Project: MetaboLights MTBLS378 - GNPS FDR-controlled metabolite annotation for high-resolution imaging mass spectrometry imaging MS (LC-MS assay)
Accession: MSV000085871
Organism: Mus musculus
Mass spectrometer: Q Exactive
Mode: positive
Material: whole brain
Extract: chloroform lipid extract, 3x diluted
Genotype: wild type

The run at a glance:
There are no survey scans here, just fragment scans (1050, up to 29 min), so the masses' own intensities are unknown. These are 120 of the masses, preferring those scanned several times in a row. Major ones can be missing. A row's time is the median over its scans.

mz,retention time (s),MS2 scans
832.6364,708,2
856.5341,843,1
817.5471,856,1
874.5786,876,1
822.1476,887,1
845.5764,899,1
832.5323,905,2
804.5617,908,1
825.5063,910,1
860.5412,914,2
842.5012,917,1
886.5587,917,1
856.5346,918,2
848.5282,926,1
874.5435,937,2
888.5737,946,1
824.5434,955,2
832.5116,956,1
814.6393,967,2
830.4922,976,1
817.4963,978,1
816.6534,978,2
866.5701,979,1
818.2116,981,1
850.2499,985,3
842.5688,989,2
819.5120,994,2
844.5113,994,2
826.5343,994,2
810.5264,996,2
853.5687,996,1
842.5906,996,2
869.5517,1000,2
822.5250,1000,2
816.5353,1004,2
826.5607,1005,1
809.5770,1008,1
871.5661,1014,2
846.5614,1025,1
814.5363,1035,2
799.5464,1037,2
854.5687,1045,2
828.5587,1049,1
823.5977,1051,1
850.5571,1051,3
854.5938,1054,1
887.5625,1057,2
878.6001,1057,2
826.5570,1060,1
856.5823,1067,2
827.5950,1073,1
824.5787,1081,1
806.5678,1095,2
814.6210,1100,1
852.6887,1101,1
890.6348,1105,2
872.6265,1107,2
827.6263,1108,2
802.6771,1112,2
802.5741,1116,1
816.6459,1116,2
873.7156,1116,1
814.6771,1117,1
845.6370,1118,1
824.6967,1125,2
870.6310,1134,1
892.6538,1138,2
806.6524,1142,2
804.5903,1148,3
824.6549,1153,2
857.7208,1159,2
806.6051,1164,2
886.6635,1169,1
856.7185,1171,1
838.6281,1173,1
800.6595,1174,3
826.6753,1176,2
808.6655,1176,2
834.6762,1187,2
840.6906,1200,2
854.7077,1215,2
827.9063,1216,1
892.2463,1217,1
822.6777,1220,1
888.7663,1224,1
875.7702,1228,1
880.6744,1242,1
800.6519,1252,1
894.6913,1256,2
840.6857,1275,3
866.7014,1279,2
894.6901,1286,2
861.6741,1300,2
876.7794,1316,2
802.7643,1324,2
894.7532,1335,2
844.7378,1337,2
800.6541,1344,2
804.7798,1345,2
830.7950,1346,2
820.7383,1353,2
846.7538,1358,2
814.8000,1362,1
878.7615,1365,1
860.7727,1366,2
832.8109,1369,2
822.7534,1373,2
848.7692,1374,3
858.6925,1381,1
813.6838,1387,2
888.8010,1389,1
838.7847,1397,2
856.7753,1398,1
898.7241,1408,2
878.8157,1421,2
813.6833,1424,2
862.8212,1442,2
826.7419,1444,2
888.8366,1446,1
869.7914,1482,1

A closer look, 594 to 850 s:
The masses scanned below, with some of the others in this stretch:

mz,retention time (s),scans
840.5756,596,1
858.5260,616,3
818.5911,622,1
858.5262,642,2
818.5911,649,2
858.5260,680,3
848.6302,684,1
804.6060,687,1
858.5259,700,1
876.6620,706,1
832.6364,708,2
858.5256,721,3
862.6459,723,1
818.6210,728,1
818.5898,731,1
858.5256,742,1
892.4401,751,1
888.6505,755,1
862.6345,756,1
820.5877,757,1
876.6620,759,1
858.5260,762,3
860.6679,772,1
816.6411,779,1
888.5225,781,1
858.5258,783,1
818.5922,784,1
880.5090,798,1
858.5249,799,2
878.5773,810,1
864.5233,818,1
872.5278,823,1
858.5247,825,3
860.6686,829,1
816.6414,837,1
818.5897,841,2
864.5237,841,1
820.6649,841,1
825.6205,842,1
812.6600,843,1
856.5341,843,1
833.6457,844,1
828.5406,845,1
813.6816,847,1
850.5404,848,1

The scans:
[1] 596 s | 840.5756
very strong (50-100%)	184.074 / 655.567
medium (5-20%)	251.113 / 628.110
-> Probably PS 40:4, C46H82NO10P, as [M+H]+.
Peaks: 655.567 = C43H75O4+ (C3H8NO6P lost) | 251.113 = C10H19O7+

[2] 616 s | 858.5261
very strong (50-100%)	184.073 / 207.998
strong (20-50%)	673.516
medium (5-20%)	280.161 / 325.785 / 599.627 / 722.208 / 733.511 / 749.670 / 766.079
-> C46H78NNaO10P+; most likely C46H78NO10P as [M+Na]+. No structure assigned. Class: Glycerophospholipids.
Peaks: 207.998 = C3H8NNaO6P+

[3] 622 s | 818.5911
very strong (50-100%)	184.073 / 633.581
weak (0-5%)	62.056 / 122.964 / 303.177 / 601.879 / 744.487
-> Fragments are those of a phosphatidylserine. Mass fits PS 38:1, C44H84NO10P, as [M+H]+.
Peaks: 633.581 = C41H77O4+ (C3H8NO6P lost)

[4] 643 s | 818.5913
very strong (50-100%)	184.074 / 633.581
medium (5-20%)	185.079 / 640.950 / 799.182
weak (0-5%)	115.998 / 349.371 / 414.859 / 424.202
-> Fragments are those of a phosphatidylserine. Mass fits PS 38:1, C44H84NO10P, as [M+H]+. Only the total of carbons and double bonds is known.
Peaks: 633.581 = C41H77O4+ (C3H8NO6P lost) | 424.202 = C25H31NO3P+ | 115.998 = C3H2NO4+

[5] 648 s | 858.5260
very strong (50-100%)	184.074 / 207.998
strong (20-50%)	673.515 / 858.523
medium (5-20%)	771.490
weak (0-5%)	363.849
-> C46H78NNaO10P+; most likely C46H78NO10P as [M+Na]+. No structure assigned. Class: Glycerophospholipids.
Peaks: 858.523 = C46H78NNaO10P+ precursor | 207.998 = C3H8NNaO6P+

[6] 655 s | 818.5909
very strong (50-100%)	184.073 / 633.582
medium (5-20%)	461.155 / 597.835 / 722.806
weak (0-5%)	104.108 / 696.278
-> PS 38:1, C44H84NO10P, [M+H]+; phosphatidylserine by its class-specific fragments.
Peaks: 633.582 = C41H77O4+ (C3H8NO6P lost)

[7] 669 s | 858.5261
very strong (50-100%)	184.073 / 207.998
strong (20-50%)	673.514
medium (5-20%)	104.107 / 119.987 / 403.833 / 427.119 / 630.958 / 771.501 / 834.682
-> Composition C46H78NNaO10P+; not identified further. Class: Glycerophospholipids.
Peaks: 207.998 = C3H8NNaO6P+ | 104.107 = C5H14NO+

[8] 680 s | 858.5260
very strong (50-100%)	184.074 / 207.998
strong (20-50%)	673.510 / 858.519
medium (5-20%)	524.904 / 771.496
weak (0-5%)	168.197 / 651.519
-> C46H78NNaO10P+; most likely C46H78NO10P as [M+Na]+. No structure assigned. Class: Glycerophospholipids.
Peaks: 858.519 = C46H78NNaO10P+ precursor | 771.496 = C45H72O8P+ | 651.519 = C39H71O7+ | 207.998 = C3H8NNaO6P+

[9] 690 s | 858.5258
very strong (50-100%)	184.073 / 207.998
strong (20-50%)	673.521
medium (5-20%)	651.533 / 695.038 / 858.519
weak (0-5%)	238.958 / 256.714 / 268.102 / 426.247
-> C46H78NNaO10P+; most likely C46H78NO10P as [M+Na]+. No structure assigned. Class: Glycerophospholipids.
Peaks: 858.519 = C46H78NNaO10P+ precursor | 238.958 = C5H4O9P+ | 207.998 = C3H8NNaO6P+

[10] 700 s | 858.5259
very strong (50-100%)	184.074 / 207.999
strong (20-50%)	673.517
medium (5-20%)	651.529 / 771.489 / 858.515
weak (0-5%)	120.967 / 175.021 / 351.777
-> C46H78NNaO10P+; most likely C46H78NO10P as [M+Na]+. No structure assigned. Class: Glycerophospholipids.
Peaks: 858.515 = C46H78NNaO10P+ precursor | 207.999 = C3H8NNaO6P+

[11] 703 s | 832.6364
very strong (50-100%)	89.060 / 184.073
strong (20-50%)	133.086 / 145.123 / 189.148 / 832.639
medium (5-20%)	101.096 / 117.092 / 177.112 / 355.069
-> Low-mass fragments fit 145.123 C8H17O2+, 101.096 C6H13O+.

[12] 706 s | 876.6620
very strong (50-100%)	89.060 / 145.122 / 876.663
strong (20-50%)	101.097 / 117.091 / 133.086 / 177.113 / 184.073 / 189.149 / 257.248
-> Tentative composition C44H94NO15+.
Possible structures for C44H90O15 [M+NH4]+ (probability): CCCCCCCCCCCCCCCCOCCOCCOCCOCCOCCOCCOCCOCCOCCOCCOCCOCCOCCOCCO, p=49% | other, p=51%
Peaks: 876.663 = C44H94NO15+ precursor | 257.248 = C16H33O2+ | 189.149 = C10H21O3+ | 177.113 = C8H17O4+ | 145.122 = C8H17O2+ | 133.086 = C6H13O3+ | 117.091 = C6H13O2+ | 101.097 = C6H13O+ | 89.060 = C4H9O2+

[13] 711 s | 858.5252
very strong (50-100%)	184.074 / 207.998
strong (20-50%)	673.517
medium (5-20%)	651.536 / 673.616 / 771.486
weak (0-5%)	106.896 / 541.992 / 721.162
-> C46H78NNaO10P+; most likely C46H78NO10P as [M+Na]+. No structure assigned. Class: Glycerophospholipids.
Peaks: 651.536 = C43H71O4+ | 207.998 = C3H8NNaO6P+

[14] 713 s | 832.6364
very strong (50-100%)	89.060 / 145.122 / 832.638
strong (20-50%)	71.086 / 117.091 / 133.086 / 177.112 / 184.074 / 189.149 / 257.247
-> Low-mass fragments fit 145.122 C8H17O2+, 133.086 C6H13O3+, 117.091 C6H13O2+.

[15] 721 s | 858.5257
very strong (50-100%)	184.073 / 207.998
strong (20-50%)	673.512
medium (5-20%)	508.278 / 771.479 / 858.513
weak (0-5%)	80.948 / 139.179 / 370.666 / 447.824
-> C46H78NNaO10P+; most likely C46H78NO10P as [M+Na]+. No structure assigned. Class: Glycerophospholipids.
Peaks: 508.278 = C25H44NNaO6P+ | 207.998 = C3H8NNaO6P+

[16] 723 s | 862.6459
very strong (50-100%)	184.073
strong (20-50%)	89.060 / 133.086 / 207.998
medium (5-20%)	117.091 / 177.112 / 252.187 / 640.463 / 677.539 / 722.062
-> Low-mass fragments fit 133.086 C6H13O3+, 117.091 C6H13O2+.

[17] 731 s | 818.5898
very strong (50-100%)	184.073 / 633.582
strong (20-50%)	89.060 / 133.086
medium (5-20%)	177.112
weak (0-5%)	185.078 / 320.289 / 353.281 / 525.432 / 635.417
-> Level 3: PS 38:1 | C44H84NO10P | [M+H]+.
Peaks: 633.582 = C41H77O4+ (C3H8NO6P lost) | 353.281 = C18H42O4P+

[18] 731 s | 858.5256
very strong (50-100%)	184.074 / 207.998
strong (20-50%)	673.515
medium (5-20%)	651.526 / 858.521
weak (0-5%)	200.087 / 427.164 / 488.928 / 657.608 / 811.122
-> C46H78NNaO10P+; most likely C46H78NO10P as [M+Na]+. No structure assigned. Class: Glycerophospholipids.
Peaks: 858.521 = C46H78NNaO10P+ precursor | 427.164 = C22H29NaO5P+ | 207.998 = C3H8NNaO6P+

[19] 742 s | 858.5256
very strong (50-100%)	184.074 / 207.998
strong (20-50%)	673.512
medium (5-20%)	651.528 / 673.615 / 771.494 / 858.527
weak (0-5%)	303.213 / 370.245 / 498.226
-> Composition C46H78NNaO10P+; not identified further. Class: Glycerophospholipids.
Peaks: 858.527 = C46H78NNaO10P+ precursor | 498.226 = C24H37NO8P+ | 207.998 = C3H8NNaO6P+

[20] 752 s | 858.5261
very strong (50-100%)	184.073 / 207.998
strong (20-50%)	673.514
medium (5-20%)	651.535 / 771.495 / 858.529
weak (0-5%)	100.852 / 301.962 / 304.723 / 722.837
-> C46H78NNaO10P+; most likely C46H78NO10P as [M+Na]+. No structure assigned. Class: Glycerophospholipids.
Peaks: 858.529 = C46H78NNaO10P+ precursor | 651.535 = C43H71O4+ | 207.998 = C3H8NNaO6P+

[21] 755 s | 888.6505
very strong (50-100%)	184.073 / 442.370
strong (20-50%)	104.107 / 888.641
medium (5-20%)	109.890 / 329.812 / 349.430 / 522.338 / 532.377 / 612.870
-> PC 44:7, C52H90NO8P, [M+H]+; phosphatidylcholine by its class-specific fragments.
Peaks: 888.641 = C52H91NO8P+ precursor | 532.377 = C28H55NO6P+ | 104.107 = C5H14NO+

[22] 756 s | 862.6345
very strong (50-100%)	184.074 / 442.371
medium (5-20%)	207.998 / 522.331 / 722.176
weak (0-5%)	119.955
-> phosphatidylcholine; PC 42:6; C50H88NO8P; [M+H]+.

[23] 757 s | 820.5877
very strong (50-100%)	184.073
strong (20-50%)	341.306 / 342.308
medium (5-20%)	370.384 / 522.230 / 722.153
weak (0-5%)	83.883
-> Precursor ion composition C47H83NO8P+; no structure assigned.
Peaks: 341.306 = C21H41O3+

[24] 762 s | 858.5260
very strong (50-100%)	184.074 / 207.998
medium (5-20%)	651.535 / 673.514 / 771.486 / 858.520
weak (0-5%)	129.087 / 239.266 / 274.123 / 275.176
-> C46H78NNaO10P+; most likely C46H78NO10P as [M+Na]+. No structure assigned. Class: Glycerophospholipids.
Peaks: 858.520 = C46H78NNaO10P+ precursor | 651.535 = C43H71O4+ | 207.998 = C3H8NNaO6P+

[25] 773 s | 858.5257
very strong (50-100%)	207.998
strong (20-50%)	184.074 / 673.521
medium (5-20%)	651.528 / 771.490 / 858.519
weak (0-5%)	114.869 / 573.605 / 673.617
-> C46H78NNaO10P+; most likely C46H78NO10P as [M+Na]+. No structure assigned. Class: Glycerophospholipids.
Peaks: 858.519 = C46H78NNaO10P+ precursor | 207.998 = C3H8NNaO6P+

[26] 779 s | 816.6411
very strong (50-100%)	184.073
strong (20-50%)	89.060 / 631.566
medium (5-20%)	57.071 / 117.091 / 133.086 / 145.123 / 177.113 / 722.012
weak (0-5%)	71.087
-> Low-mass fragments fit 145.123 C8H17O2+, 133.086 C6H13O3+, 117.091 C6H13O2+.

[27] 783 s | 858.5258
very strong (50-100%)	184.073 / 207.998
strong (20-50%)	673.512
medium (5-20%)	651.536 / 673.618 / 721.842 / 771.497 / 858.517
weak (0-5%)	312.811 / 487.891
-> Composition C46H78NNaO10P+; not identified further. Class: Glycerophospholipids.
Peaks: 858.517 = C46H78NNaO10P+ precursor | 771.497 = C45H72O8P+ | 651.536 = C43H71O4+ | 207.998 = C3H8NNaO6P+

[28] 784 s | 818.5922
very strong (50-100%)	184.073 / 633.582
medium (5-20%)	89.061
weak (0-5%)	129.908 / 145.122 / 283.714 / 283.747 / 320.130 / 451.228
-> Lipid: PS 38:1 (C44H84NO10P, [M+H]+).
Peaks: 633.582 = C41H77O4+ (C3H8NO6P lost)

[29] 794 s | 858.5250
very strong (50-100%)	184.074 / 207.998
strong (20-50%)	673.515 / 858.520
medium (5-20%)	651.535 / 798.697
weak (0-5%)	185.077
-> C46H78NNaO10P+; most likely C46H78NO10P as [M+Na]+. No structure assigned. Class: Glycerophospholipids.
Peaks: 858.520 = C46H78NNaO10P+ precursor | 651.535 = C43H71O4+ | 207.998 = C3H8NNaO6P+

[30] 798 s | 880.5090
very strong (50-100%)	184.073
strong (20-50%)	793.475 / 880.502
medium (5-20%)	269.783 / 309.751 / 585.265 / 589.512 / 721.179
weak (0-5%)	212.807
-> Tentative composition C48H76NNaO10P+.

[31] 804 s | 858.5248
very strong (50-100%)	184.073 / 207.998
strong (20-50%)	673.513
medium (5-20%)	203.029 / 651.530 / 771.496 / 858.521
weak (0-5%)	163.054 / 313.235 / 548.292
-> C46H78NNaO10P+; most likely C46H78NO10P as [M+Na]+. No structure assigned. Class: Glycerophospholipids.
Peaks: 858.521 = C46H78NNaO10P+ precursor | 771.496 = C45H72O8P+ | 313.235 = C16H34NaO4+ | 207.998 = C3H8NNaO6P+ | 163.054 = C13H7+

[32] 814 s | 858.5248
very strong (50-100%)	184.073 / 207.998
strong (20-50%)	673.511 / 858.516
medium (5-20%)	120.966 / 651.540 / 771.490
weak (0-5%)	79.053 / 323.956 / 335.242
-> Composition C46H78NNaO10P+; not identified further. Class: Glycerophospholipids.
Peaks: 858.516 = C46H78NNaO10P+ precursor | 335.242 = C17H35O6+ | 207.998 = C3H8NNaO6P+

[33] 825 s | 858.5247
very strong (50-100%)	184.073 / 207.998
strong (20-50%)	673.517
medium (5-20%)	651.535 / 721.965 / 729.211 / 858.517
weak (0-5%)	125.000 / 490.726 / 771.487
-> C46H78NNaO10P+; most likely C46H78NO10P as [M+Na]+. No structure assigned. Class: Glycerophospholipids.
Peaks: 858.517 = C46H78NNaO10P+ precursor | 651.535 = C43H71O4+ | 207.998 = C3H8NNaO6P+

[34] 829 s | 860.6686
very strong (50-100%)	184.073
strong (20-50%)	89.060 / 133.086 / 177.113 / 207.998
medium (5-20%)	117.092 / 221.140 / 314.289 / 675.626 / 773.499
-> Low-mass fragments fit 133.086 C6H13O3+, 89.060 C4H9O2+.

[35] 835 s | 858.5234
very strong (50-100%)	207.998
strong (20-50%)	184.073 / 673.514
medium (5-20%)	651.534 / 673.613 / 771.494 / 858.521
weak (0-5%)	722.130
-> C46H78NNaO10P+; most likely C46H78NO10P as [M+Na]+. No structure assigned. Class: Glycerophospholipids.
Peaks: 858.521 = C46H78NNaO10P+ precursor | 651.534 = C43H71O4+ | 207.998 = C3H8NNaO6P+

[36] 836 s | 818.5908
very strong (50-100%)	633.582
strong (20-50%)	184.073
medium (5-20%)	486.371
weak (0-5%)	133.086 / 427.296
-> [M+H]+ of PS 38:1, C44H84NO10P (rule-based lipid annotation).
Peaks: 633.582 = C41H77O4+ (C3H8NO6P lost) | 486.371 = C27H53NO4P+

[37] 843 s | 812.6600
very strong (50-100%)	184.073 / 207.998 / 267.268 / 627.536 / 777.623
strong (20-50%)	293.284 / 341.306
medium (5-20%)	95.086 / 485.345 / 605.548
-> Precursor loses H2O + NH3 to 777.623.

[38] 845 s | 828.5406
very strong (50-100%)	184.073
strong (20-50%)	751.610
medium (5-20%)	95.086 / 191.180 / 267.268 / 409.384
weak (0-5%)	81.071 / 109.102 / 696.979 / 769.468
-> A weak lead: PC 36:5;O3, C44H78NO11P, [M+H]+. A better scan would help confirm this.
Peaks: 409.384 = C30H49+ | 267.268 = C18H35O+ | 191.180 = C14H23+ | 109.102 = C8H13+ | 95.086 = C7H11+ | 81.071 = C6H9+

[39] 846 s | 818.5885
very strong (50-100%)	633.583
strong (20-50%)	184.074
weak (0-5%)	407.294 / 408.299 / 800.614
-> phosphatidylserine; PS 38:1; C44H84NO10P; [M+H]+.
Peaks: 633.583 = C41H77O4+ (C3H8NO6P lost)

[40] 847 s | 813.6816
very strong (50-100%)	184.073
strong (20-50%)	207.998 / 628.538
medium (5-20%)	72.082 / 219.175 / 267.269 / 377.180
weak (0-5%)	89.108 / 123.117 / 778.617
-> Fragments are those of a sphingomyelin. Mass fits SM 42:2;O2, C47H93N2O6P, as [M+H]+. Sum composition; the individual chains are not resolved.
Peaks: 267.269 = C18H35O+ | 123.117 = C9H15+ | 89.108 = C4H13N2+ | 72.082 = C4H10N+

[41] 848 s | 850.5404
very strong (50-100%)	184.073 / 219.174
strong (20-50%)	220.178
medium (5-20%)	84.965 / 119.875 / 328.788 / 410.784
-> [M+H]+ of PC 42:12, C50H76NO8P (rule-based lipid annotation).
Peaks: 219.174 = C15H23O+

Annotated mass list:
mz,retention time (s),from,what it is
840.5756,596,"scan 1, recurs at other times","likely PS 40:4, C46H82NO10P [M+H]+ (perhaps background, or a peak's tail)"
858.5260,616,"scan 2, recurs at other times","probably C46H78NO10P [M+Na]+ (perhaps background, or a peak's tail)"
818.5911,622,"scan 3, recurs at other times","PS 38:1, C44H84NO10P [M+H]+ (perhaps background, or a peak's tail)"
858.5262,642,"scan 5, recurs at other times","probably C46H78NO10P [M+Na]+ (perhaps background, or a peak's tail)"
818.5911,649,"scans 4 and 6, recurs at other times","PS 38:1, C44H84NO10P [M+H]+ (perhaps background, or a peak's tail)"
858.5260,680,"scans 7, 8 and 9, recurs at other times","probably C46H78NO10P [M+Na]+ (perhaps background, or a peak's tail)"
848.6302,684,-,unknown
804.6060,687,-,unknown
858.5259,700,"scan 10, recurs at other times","probably C46H78NO10P [M+Na]+ (perhaps background, or a peak's tail)"
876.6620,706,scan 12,tentatively C44H94NO15+
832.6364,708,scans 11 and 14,unknown
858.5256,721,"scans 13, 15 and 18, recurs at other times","probably C46H78NO10P [M+Na]+ (perhaps background, or a peak's tail)"
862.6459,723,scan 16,unknown
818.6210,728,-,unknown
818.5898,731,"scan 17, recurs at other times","PS 38:1, C44H84NO10P [M+H]+ (perhaps background, or a peak's tail)"
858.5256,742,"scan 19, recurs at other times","C46H78NNaO10P+ (perhaps background, or a peak's tail)"
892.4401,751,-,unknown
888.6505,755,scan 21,"PC 44:7, C52H90NO8P [M+H]+"
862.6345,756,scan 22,"PC 42:6, C50H88NO8P [M+H]+"
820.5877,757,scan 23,C47H83NO8P+
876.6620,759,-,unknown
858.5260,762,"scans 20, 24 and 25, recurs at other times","probably C46H78NO10P [M+Na]+ (perhaps background, or a peak's tail)"
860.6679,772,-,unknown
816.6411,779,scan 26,unknown
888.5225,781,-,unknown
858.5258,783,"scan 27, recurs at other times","C46H78NNaO10P+ (perhaps background, or a peak's tail)"
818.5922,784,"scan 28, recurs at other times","PS 38:1, C44H84NO10P [M+H]+ (perhaps background, or a peak's tail)"
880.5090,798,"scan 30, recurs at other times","tentatively C48H76NNaO10P+ (perhaps background, or a peak's tail)"
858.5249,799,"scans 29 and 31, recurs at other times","probably C46H78NO10P [M+Na]+ (perhaps background, or a peak's tail)"
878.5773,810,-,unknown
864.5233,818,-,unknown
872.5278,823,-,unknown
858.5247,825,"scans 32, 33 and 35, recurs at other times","probably C46H78NO10P [M+Na]+ (perhaps background, or a peak's tail)"
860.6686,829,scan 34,unknown
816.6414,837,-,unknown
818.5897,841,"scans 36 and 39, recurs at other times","PS 38:1, C44H84NO10P [M+H]+ (perhaps background, or a peak's tail)"
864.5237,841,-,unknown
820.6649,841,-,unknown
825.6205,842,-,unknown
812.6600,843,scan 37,unknown
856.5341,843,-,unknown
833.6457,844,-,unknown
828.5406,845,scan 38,"tentatively PC 36:5;O3, C44H78NO11P [M+H]+"
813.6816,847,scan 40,"SM 42:2;O2, C47H93N2O6P [M+H]+"
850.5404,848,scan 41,"PC 42:12, C50H76NO8P [M+H]+"